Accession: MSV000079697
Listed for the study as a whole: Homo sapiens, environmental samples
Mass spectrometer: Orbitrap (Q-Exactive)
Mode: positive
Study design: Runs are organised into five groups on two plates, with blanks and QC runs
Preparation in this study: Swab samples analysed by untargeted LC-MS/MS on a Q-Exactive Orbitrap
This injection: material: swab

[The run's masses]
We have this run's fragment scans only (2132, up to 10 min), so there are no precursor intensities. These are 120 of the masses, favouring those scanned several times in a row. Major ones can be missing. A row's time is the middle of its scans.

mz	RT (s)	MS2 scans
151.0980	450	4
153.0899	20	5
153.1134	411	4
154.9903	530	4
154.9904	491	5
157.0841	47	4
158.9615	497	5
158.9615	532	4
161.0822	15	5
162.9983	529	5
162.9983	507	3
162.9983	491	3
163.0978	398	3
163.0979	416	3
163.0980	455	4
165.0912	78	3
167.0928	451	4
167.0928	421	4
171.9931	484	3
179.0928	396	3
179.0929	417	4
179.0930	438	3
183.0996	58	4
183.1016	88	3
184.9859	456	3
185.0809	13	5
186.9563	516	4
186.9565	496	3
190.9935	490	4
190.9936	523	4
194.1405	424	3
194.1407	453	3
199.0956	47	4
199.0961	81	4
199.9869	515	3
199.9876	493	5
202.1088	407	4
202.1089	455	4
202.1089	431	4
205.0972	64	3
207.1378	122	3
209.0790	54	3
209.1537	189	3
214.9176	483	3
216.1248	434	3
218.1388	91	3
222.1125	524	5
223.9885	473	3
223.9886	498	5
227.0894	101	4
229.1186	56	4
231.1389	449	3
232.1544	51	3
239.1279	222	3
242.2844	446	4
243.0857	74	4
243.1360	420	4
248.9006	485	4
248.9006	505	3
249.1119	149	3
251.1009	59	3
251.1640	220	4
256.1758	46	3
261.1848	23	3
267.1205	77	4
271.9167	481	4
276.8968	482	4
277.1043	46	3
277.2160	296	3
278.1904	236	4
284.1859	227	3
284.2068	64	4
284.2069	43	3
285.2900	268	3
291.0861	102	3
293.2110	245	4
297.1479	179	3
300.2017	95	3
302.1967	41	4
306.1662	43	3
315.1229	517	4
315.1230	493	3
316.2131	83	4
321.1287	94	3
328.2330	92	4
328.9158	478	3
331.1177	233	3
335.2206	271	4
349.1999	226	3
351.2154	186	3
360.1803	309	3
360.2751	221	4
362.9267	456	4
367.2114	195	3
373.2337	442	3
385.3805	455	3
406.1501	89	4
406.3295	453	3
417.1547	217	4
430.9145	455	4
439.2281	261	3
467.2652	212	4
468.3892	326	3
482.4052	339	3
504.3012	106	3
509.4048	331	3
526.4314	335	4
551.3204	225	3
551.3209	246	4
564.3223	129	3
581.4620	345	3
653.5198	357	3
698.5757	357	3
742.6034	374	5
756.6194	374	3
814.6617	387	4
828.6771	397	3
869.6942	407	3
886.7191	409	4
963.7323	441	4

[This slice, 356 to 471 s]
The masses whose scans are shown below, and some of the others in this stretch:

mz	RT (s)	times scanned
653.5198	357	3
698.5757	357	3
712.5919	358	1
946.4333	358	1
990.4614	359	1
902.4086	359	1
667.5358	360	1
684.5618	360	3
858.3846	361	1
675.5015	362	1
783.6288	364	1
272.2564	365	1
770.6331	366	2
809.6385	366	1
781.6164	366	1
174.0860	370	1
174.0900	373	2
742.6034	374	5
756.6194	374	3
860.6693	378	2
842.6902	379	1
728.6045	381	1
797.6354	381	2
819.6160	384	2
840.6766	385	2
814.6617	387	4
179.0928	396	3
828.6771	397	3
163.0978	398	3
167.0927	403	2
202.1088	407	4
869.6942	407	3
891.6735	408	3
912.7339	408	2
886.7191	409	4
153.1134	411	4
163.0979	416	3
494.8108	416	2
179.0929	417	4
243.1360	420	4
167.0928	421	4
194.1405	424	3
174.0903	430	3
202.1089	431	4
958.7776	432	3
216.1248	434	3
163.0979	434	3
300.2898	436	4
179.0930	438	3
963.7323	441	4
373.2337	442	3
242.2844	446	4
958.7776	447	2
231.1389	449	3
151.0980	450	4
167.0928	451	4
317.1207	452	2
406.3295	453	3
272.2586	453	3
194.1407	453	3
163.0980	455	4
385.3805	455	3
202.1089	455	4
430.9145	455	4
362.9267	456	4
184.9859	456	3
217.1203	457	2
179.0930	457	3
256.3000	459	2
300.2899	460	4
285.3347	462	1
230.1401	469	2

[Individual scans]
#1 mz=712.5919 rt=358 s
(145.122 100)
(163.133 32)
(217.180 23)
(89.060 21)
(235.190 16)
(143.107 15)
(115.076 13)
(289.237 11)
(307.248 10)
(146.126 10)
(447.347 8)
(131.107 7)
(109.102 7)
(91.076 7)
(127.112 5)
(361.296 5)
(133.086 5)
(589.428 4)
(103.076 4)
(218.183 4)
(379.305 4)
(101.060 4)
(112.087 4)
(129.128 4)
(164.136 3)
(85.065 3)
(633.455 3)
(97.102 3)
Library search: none. No confident formula. Small ions: 163.133 C8H19O3+, 145.122 C8H17O2+, 143.107 C8H15O2+, 131.107 C7H15O2+, 127.112 C8H15O+, 115.076 C6H11O2+, 109.102 C8H13+, 91.076 C4H11O2+, 89.060 C4H9O2+. Possible markers: 89.060 (polyethylene glycol unit).

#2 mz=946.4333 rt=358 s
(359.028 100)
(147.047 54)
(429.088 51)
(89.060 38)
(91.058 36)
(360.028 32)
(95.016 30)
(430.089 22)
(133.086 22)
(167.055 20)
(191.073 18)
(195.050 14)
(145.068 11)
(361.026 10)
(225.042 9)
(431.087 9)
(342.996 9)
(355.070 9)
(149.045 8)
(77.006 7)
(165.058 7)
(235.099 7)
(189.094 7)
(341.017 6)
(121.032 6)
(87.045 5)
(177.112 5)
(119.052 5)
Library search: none. No confident formula. Small ions: 149.045 C5H9O5+, 133.086 C6H13O3+, 89.060 C4H9O2+, 87.045 C4H7O2+. Possible markers: 133.086 (polyethylene glycol unit), 89.060 (polyethylene glycol unit).

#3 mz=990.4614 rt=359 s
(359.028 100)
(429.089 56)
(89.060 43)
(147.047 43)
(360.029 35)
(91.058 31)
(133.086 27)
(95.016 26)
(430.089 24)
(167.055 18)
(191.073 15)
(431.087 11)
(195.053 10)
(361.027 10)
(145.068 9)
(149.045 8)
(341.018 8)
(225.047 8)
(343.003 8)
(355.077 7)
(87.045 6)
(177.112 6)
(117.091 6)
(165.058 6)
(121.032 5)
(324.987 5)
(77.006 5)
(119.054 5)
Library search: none. No confident formula. Small ions: 149.045 C5H9O5+, 133.086 C6H13O3+, 117.091 C6H13O2+, 89.060 C4H9O2+, 87.045 C4H7O2+. Possible markers: 133.086 (polyethylene glycol unit), 89.060 (polyethylene glycol unit).

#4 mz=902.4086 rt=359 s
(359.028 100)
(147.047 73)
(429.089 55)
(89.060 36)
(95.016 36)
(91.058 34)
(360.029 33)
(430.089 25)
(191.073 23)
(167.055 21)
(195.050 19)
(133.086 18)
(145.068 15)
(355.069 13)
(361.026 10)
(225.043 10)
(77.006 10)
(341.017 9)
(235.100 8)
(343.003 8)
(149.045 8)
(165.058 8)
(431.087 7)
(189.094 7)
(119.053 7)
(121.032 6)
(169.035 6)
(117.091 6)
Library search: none. No confident formula. Small ions: 149.045 C5H9O5+, 133.086 C6H13O3+, 117.091 C6H13O2+, 89.060 C4H9O2+. Possible markers: 133.086 (polyethylene glycol unit), 89.060 (polyethylene glycol unit).

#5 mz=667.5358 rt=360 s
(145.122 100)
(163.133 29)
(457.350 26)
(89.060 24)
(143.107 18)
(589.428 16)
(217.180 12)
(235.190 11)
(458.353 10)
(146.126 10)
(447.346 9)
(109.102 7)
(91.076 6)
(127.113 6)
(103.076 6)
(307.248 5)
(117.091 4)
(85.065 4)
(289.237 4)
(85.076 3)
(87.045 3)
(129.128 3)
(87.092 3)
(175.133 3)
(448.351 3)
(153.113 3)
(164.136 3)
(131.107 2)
C36H75O10+; most likely C36H74O10 as [M+H]+. No structure assigned. Estimated probability 0.88. Likely class: Organooxygen compounds. This scan alone may not settle the call.
Peaks: 91.076 C4H11O2+ | 103.076 C5H11O2+ | 109.102 C8H13+ | 117.091 C6H13O2+ | 143.107 C8H15O2+ | 145.122 C8H17O2+ | 163.133 C8H19O3+ | 217.180 C12H25O3+ | 235.190 C12H27O4+ | 307.248 C16H35O5+
Chance of each structure for C36H74O10 [M+H]+: CCCCCCCCCCCCOCC(C)OCC(C)OCC(C)OCC(C)OCC(C)OCC(C)OCCOCCOCCO 0.06 | CCCCCCCCCCCCOCCOCCOCCOCCOCCOCCOCCOCCOCCOCCCCCC 0.03 | CCCCCCCCCCCCOCCOCCOCCOC(C)COC(C)COC(C)COC(C)COC(C)COC(C)CO 0.03 | not listed 0.88

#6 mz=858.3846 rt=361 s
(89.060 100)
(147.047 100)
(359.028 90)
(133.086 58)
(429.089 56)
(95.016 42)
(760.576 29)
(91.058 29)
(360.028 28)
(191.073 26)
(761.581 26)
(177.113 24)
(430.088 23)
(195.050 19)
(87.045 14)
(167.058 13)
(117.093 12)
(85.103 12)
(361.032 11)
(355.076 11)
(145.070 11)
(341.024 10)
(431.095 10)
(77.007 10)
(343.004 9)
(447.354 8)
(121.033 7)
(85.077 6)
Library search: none. No confident formula. Small ions: 133.086 C6H13O3+, 89.060 C4H9O2+. Possible markers: 133.086 (polyethylene glycol unit), 89.060 (polyethylene glycol unit).

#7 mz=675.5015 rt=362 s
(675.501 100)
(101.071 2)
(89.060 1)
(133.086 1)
Composition C35H72NaO10+; not identified further. Estimated probability 0.93. Likely class: Organooxygen compounds. This ion alone may not settle the call.

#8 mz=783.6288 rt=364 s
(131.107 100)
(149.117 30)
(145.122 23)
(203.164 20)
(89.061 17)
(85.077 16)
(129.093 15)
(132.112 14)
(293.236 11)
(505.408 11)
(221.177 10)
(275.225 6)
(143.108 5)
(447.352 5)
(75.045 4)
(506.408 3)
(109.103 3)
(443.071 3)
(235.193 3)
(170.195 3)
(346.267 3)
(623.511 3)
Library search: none. No confident formula. Small ions: 149.117 C7H17O3+, 145.122 C8H17O2+, 131.107 C7H15O2+.

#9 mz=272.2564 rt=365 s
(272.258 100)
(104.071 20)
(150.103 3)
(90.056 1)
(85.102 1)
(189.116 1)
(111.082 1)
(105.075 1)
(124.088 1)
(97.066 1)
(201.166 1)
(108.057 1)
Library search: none. No confident formula.

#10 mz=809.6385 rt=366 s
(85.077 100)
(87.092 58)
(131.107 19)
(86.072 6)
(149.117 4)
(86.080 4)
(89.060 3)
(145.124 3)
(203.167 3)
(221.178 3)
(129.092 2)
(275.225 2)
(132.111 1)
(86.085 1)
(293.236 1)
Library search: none. No confident formula. Small ions: 131.107 C7H15O2+, 87.092 C4H11N2+, 85.077 C4H9N2+.

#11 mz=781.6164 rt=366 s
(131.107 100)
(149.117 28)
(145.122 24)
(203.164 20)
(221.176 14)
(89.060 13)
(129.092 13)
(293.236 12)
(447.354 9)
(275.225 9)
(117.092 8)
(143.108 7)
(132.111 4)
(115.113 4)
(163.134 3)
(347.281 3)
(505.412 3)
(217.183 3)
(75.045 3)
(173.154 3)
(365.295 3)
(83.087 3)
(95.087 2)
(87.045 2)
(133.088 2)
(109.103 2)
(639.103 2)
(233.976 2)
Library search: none. No confident formula. Small ions: 149.117 C7H17O3+, 145.122 C8H17O2+, 131.107 C7H15O2+, 89.060 C4H9O2+.

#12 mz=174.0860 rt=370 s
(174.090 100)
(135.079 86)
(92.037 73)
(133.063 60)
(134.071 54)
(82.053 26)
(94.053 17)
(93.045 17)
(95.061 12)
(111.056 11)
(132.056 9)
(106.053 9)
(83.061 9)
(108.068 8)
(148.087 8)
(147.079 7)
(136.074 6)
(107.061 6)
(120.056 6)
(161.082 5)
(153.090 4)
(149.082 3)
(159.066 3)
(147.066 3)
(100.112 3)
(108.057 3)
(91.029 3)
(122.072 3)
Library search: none. No confident formula. Small ions: 111.056 C5H7N2O+, 95.061 C5H7N2+, 83.061 C4H7N2+.

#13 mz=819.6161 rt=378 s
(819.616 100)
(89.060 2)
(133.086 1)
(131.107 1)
Tentative composition C43H88NaO12+. This ion alone may not settle the call. Estimated probability 0.71.
Peaks: 131.107 C7H15O2+ | 819.616 precursor

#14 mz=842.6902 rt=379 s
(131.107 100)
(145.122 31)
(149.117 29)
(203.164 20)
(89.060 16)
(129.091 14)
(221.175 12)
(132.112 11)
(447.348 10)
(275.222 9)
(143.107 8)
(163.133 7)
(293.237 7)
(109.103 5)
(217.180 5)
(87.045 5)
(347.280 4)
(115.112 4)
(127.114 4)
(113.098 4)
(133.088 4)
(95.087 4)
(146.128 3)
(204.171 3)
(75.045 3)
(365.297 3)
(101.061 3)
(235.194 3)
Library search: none. No confident formula. Small ions: 163.133 C8H19O3+, 149.117 C7H17O3+, 145.122 C8H17O2+, 143.107 C8H15O2+, 131.107 C7H15O2+, 129.091 C7H13O2+, 89.060 C4H9O2+. Possible markers: 89.060 (polyethylene glycol unit).

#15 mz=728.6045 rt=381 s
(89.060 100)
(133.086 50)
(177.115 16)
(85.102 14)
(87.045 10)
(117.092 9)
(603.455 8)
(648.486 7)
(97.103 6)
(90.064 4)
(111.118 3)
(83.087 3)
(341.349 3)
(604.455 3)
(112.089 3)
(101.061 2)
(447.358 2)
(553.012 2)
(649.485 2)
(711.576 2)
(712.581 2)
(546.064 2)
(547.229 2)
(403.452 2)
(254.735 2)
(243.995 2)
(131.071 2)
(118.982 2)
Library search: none. No confident formula. Small ions: 133.086 C6H13O3+, 89.060 C4H9O2+, 85.102 C6H13+. Possible markers: 133.086 (polyethylene glycol unit), 89.060 (polyethylene glycol unit).

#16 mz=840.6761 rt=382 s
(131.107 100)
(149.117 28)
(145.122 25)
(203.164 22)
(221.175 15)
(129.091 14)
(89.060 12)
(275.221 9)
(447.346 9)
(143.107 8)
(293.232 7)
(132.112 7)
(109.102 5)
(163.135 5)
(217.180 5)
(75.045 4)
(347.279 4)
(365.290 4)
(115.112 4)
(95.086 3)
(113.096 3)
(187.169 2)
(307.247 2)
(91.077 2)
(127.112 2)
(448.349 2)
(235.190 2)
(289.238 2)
Tentative composition C45H94NO12+. This ion alone may not settle the call. Estimated probability 0.61.
Peaks: 109.102 C8H13+ | 129.091 C7H13O2+ | 131.107 C7H15O2+ | 143.107 C8H15O2+ | 145.122 C8H17O2+ | 149.117 C7H17O3+ | 203.164 C11H23O3+ | 217.180 C12H25O3+ | 221.175 C11H25O4+ | 275.221 C15H31O4+ | 293.232 C15H33O5+ | 447.346 C28H47O4+

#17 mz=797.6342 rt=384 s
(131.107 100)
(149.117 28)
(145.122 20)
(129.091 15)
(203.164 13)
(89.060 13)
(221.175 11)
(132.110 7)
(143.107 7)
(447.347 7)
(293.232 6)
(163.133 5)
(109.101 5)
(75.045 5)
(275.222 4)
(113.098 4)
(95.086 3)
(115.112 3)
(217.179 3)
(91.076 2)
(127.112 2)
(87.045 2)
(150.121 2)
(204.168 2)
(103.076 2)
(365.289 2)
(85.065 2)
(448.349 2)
Tentative composition C43H89O12+. This ion alone may not settle the call. Estimated probability 0.55.
Peaks: 75.045 C3H7O2+ | 109.101 C8H13+ | 129.091 C7H13O2+ | 131.107 C7H15O2+ | 143.107 C8H15O2+ | 145.122 C8H17O2+ | 149.117 C7H17O3+ | 163.133 C8H19O3+ | 203.164 C11H23O3+ | 221.175 C11H25O4+ | 275.222 C15H31O4+ | 293.232 C15H33O5+

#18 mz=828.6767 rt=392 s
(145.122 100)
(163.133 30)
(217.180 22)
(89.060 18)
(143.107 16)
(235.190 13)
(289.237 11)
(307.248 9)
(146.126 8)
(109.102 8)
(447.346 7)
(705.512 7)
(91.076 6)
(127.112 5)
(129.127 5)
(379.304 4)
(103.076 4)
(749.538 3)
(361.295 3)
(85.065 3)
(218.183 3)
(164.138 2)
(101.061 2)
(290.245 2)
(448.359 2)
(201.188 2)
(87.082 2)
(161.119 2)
Tentative composition C44H94NO12+. This scan alone may not settle the call. Estimated probability 0.68.
Peaks: 91.076 C4H11O2+ | 109.102 C8H13+ | 127.112 C8H15O+ | 129.127 C8H17O+ | 143.107 C8H15O2+ | 145.122 C8H17O2+ | 163.133 C8H19O3+ | 217.180 C12H25O3+ | 235.190 C12H27O4+ | 289.237 C16H33O4+ | 307.248 C16H35O5+ | 447.346 C28H47O4+

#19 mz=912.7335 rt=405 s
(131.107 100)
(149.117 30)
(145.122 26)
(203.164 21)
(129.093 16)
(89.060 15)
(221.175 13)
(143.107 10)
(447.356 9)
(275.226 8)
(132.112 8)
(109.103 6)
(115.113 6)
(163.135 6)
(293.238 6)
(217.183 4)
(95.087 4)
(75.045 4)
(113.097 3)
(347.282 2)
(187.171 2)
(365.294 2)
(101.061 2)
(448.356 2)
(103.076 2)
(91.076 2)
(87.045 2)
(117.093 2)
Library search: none. No confident formula. Small ions: 149.117 C7H17O3+, 145.122 C8H17O2+, 143.107 C8H15O2+, 131.107 C7H15O2+, 89.060 C4H9O2+.

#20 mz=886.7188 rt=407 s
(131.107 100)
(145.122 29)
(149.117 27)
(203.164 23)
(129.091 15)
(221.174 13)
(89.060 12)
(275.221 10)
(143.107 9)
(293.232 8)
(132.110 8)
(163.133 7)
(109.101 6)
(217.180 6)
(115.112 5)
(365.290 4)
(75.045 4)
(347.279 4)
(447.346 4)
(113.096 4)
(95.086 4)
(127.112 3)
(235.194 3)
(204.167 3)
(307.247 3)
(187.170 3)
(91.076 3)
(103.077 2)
C47H100NO13+; most likely C47H96O13 as [M+NH4]+. No structure assigned. Estimated probability 0.71. Likely class: Organooxygen compounds. This scan alone may not settle the call.
Peaks: 75.045 C3H7O2+ | 109.101 C8H13+ | 115.112 C7H15O+ | 129.091 C7H13O2+ | 131.107 C7H15O2+ | 143.107 C8H15O2+ | 145.122 C8H17O2+ | 149.117 C7H17O3+ | 163.133 C8H19O3+ | 203.164 C11H23O3+ | 217.180 C12H25O3+ | 221.174 C11H25O4+ | 275.221 C15H31O4+ | 293.232 C15H33O5+ | 347.279 C19H39O5+ | 365.290 C19H41O6+

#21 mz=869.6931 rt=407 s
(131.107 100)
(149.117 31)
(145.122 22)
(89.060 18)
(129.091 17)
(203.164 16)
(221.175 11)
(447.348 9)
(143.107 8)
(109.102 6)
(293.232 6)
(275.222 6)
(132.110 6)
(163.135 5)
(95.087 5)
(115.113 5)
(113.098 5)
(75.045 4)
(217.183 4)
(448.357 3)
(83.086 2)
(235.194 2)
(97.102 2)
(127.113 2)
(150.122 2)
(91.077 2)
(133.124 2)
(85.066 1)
Appears at about the same time as scan 20, and the two masses fit one molecule, C47H96O13, as [M+NH4]+ there and [M+H]+ here. So this ion is probably C47H97O13+.
Peaks: 109.102 C8H13+ | 129.091 C7H13O2+ | 131.107 C7H15O2+ | 143.107 C8H15O2+ | 145.122 C8H17O2+ | 149.117 C7H17O3+ | 203.164 C11H23O3+ | 221.175 C11H25O4+ | 275.222 C15H31O4+ | 293.232 C15H33O5+ | 447.348 C28H47O4+

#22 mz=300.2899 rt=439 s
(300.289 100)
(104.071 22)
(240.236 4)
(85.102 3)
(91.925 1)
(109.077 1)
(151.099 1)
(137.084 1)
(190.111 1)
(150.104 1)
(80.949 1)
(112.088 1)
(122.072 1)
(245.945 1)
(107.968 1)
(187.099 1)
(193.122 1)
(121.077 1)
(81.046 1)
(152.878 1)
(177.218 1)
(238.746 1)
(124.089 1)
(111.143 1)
Tentative composition C18H38NO2+. Estimated probability 0.84.
Peaks: 104.071 C4H10NO2+ | 300.289 precursor

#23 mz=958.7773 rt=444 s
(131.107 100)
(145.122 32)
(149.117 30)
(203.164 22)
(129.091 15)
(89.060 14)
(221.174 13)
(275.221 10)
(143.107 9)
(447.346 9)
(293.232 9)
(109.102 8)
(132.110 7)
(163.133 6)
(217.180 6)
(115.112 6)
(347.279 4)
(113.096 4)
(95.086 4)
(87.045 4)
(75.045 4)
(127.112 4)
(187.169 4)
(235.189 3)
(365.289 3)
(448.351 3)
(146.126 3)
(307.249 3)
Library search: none. No confident formula. Small ions: 163.133 C8H19O3+, 149.117 C7H17O3+, 145.122 C8H17O2+, 143.107 C8H15O2+, 131.107 C7H15O2+, 129.091 C7H13O2+, 115.112 C7H15O+, 109.102 C8H13+, 89.060 C4H9O2+.

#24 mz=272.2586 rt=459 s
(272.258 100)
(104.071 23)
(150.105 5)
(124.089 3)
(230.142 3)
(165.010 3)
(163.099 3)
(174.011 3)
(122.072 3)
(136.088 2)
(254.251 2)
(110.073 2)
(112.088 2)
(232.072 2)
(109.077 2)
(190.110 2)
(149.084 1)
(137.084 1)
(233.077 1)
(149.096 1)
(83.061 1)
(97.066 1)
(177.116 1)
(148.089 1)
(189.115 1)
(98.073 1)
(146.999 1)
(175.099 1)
Tentative composition C16H34NO2+. This scan alone may not settle the call. Estimated probability 0.84.
Peaks: 97.066 C6H9O+ | 104.071 C4H10NO2+ | 272.258 precursor

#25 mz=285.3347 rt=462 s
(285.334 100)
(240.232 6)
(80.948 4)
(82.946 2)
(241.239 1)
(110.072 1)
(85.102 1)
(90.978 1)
Tentative composition C19H42N+. What was isolated is the M+1 isotope of that ion.

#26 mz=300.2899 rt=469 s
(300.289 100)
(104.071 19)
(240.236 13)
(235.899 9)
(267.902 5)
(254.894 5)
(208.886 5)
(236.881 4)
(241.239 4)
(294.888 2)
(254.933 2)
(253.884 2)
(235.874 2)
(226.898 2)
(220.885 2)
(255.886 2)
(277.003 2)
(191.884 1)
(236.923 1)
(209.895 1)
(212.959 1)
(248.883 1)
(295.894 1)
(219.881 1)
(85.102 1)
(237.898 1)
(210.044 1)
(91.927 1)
Tentative composition C18H38NO2+. This scan alone may not settle the call.

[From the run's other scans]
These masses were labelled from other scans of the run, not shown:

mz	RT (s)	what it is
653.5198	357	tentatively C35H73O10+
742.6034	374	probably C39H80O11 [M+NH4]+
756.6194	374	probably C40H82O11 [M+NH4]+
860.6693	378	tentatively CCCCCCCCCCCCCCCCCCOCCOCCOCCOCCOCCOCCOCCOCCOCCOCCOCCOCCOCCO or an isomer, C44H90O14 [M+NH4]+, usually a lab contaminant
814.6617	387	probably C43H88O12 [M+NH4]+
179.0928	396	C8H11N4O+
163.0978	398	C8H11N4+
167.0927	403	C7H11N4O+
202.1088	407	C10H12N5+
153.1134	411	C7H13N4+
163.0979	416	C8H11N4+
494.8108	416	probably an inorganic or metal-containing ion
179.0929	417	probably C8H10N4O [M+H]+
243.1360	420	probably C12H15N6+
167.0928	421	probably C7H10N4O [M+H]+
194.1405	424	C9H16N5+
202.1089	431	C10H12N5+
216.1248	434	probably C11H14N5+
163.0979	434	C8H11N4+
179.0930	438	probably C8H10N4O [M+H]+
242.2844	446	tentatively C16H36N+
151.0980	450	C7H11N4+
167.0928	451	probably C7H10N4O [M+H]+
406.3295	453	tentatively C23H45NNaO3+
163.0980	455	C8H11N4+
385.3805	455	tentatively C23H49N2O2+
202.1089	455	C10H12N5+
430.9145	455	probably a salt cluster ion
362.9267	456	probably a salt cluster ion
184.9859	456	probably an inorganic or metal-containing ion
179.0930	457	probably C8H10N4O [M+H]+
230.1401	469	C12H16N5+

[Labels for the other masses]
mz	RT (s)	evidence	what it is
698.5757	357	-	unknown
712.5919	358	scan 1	unknown
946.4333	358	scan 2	unknown
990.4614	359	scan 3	unknown
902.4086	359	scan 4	unknown
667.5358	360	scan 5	probably C36H74O10 [M+H]+
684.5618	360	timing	probably [M+NH4]+ of the molecule that gives 667.5358 (C36H74O10)
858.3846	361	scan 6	unknown
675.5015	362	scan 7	probably C35H72NaO10+
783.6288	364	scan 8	unknown
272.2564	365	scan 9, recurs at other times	unknown (perhaps background, or a peak's tail)
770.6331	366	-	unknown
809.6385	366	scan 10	unknown
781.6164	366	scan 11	unknown
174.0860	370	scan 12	unknown
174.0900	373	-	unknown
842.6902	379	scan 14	unknown
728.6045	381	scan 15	unknown
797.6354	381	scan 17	tentatively C43H89O12+
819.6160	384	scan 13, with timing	probably [M+Na]+ of the molecule that gives 814.6617 (C43H88O12)
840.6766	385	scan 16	tentatively C45H94NO12+
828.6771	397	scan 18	tentatively C44H94NO12+
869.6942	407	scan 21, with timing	probably [M+H]+ of the molecule that gives 886.7191 (C47H96O13)
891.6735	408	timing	probably [M+Na]+ of the molecule that gives 886.7191 (C47H96O13)
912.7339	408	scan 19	unknown
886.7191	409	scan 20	probably C47H96O13 [M+NH4]+
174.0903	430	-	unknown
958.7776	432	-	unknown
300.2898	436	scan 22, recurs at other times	tentatively C18H38NO2+ (perhaps background, or a peak's tail)
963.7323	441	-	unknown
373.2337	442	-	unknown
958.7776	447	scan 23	unknown
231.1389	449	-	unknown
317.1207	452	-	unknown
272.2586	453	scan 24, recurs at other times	tentatively C16H34NO2+ (perhaps background, or a peak's tail)
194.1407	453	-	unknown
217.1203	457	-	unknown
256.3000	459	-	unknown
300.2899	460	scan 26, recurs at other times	tentatively C18H38NO2+ (perhaps background, or a peak's tail)
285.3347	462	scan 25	perhaps an isotope peak of C19H42N+

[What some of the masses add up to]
- At 360 s, 2 masses probably come from one molecule, C36H74O10: 667.5358 [M+H]+ and 684.5618 [M+NH4]+.
- At 387 s, 2 masses probably come from one molecule, C43H88O12: 814.6617 [M+NH4]+ and 819.6160 [M+Na]+.
- At 409 s, 3 masses probably come from one molecule, C47H96O13: 886.7191 [M+NH4]+, 869.6942 [M+H]+ and 891.6735 [M+Na]+.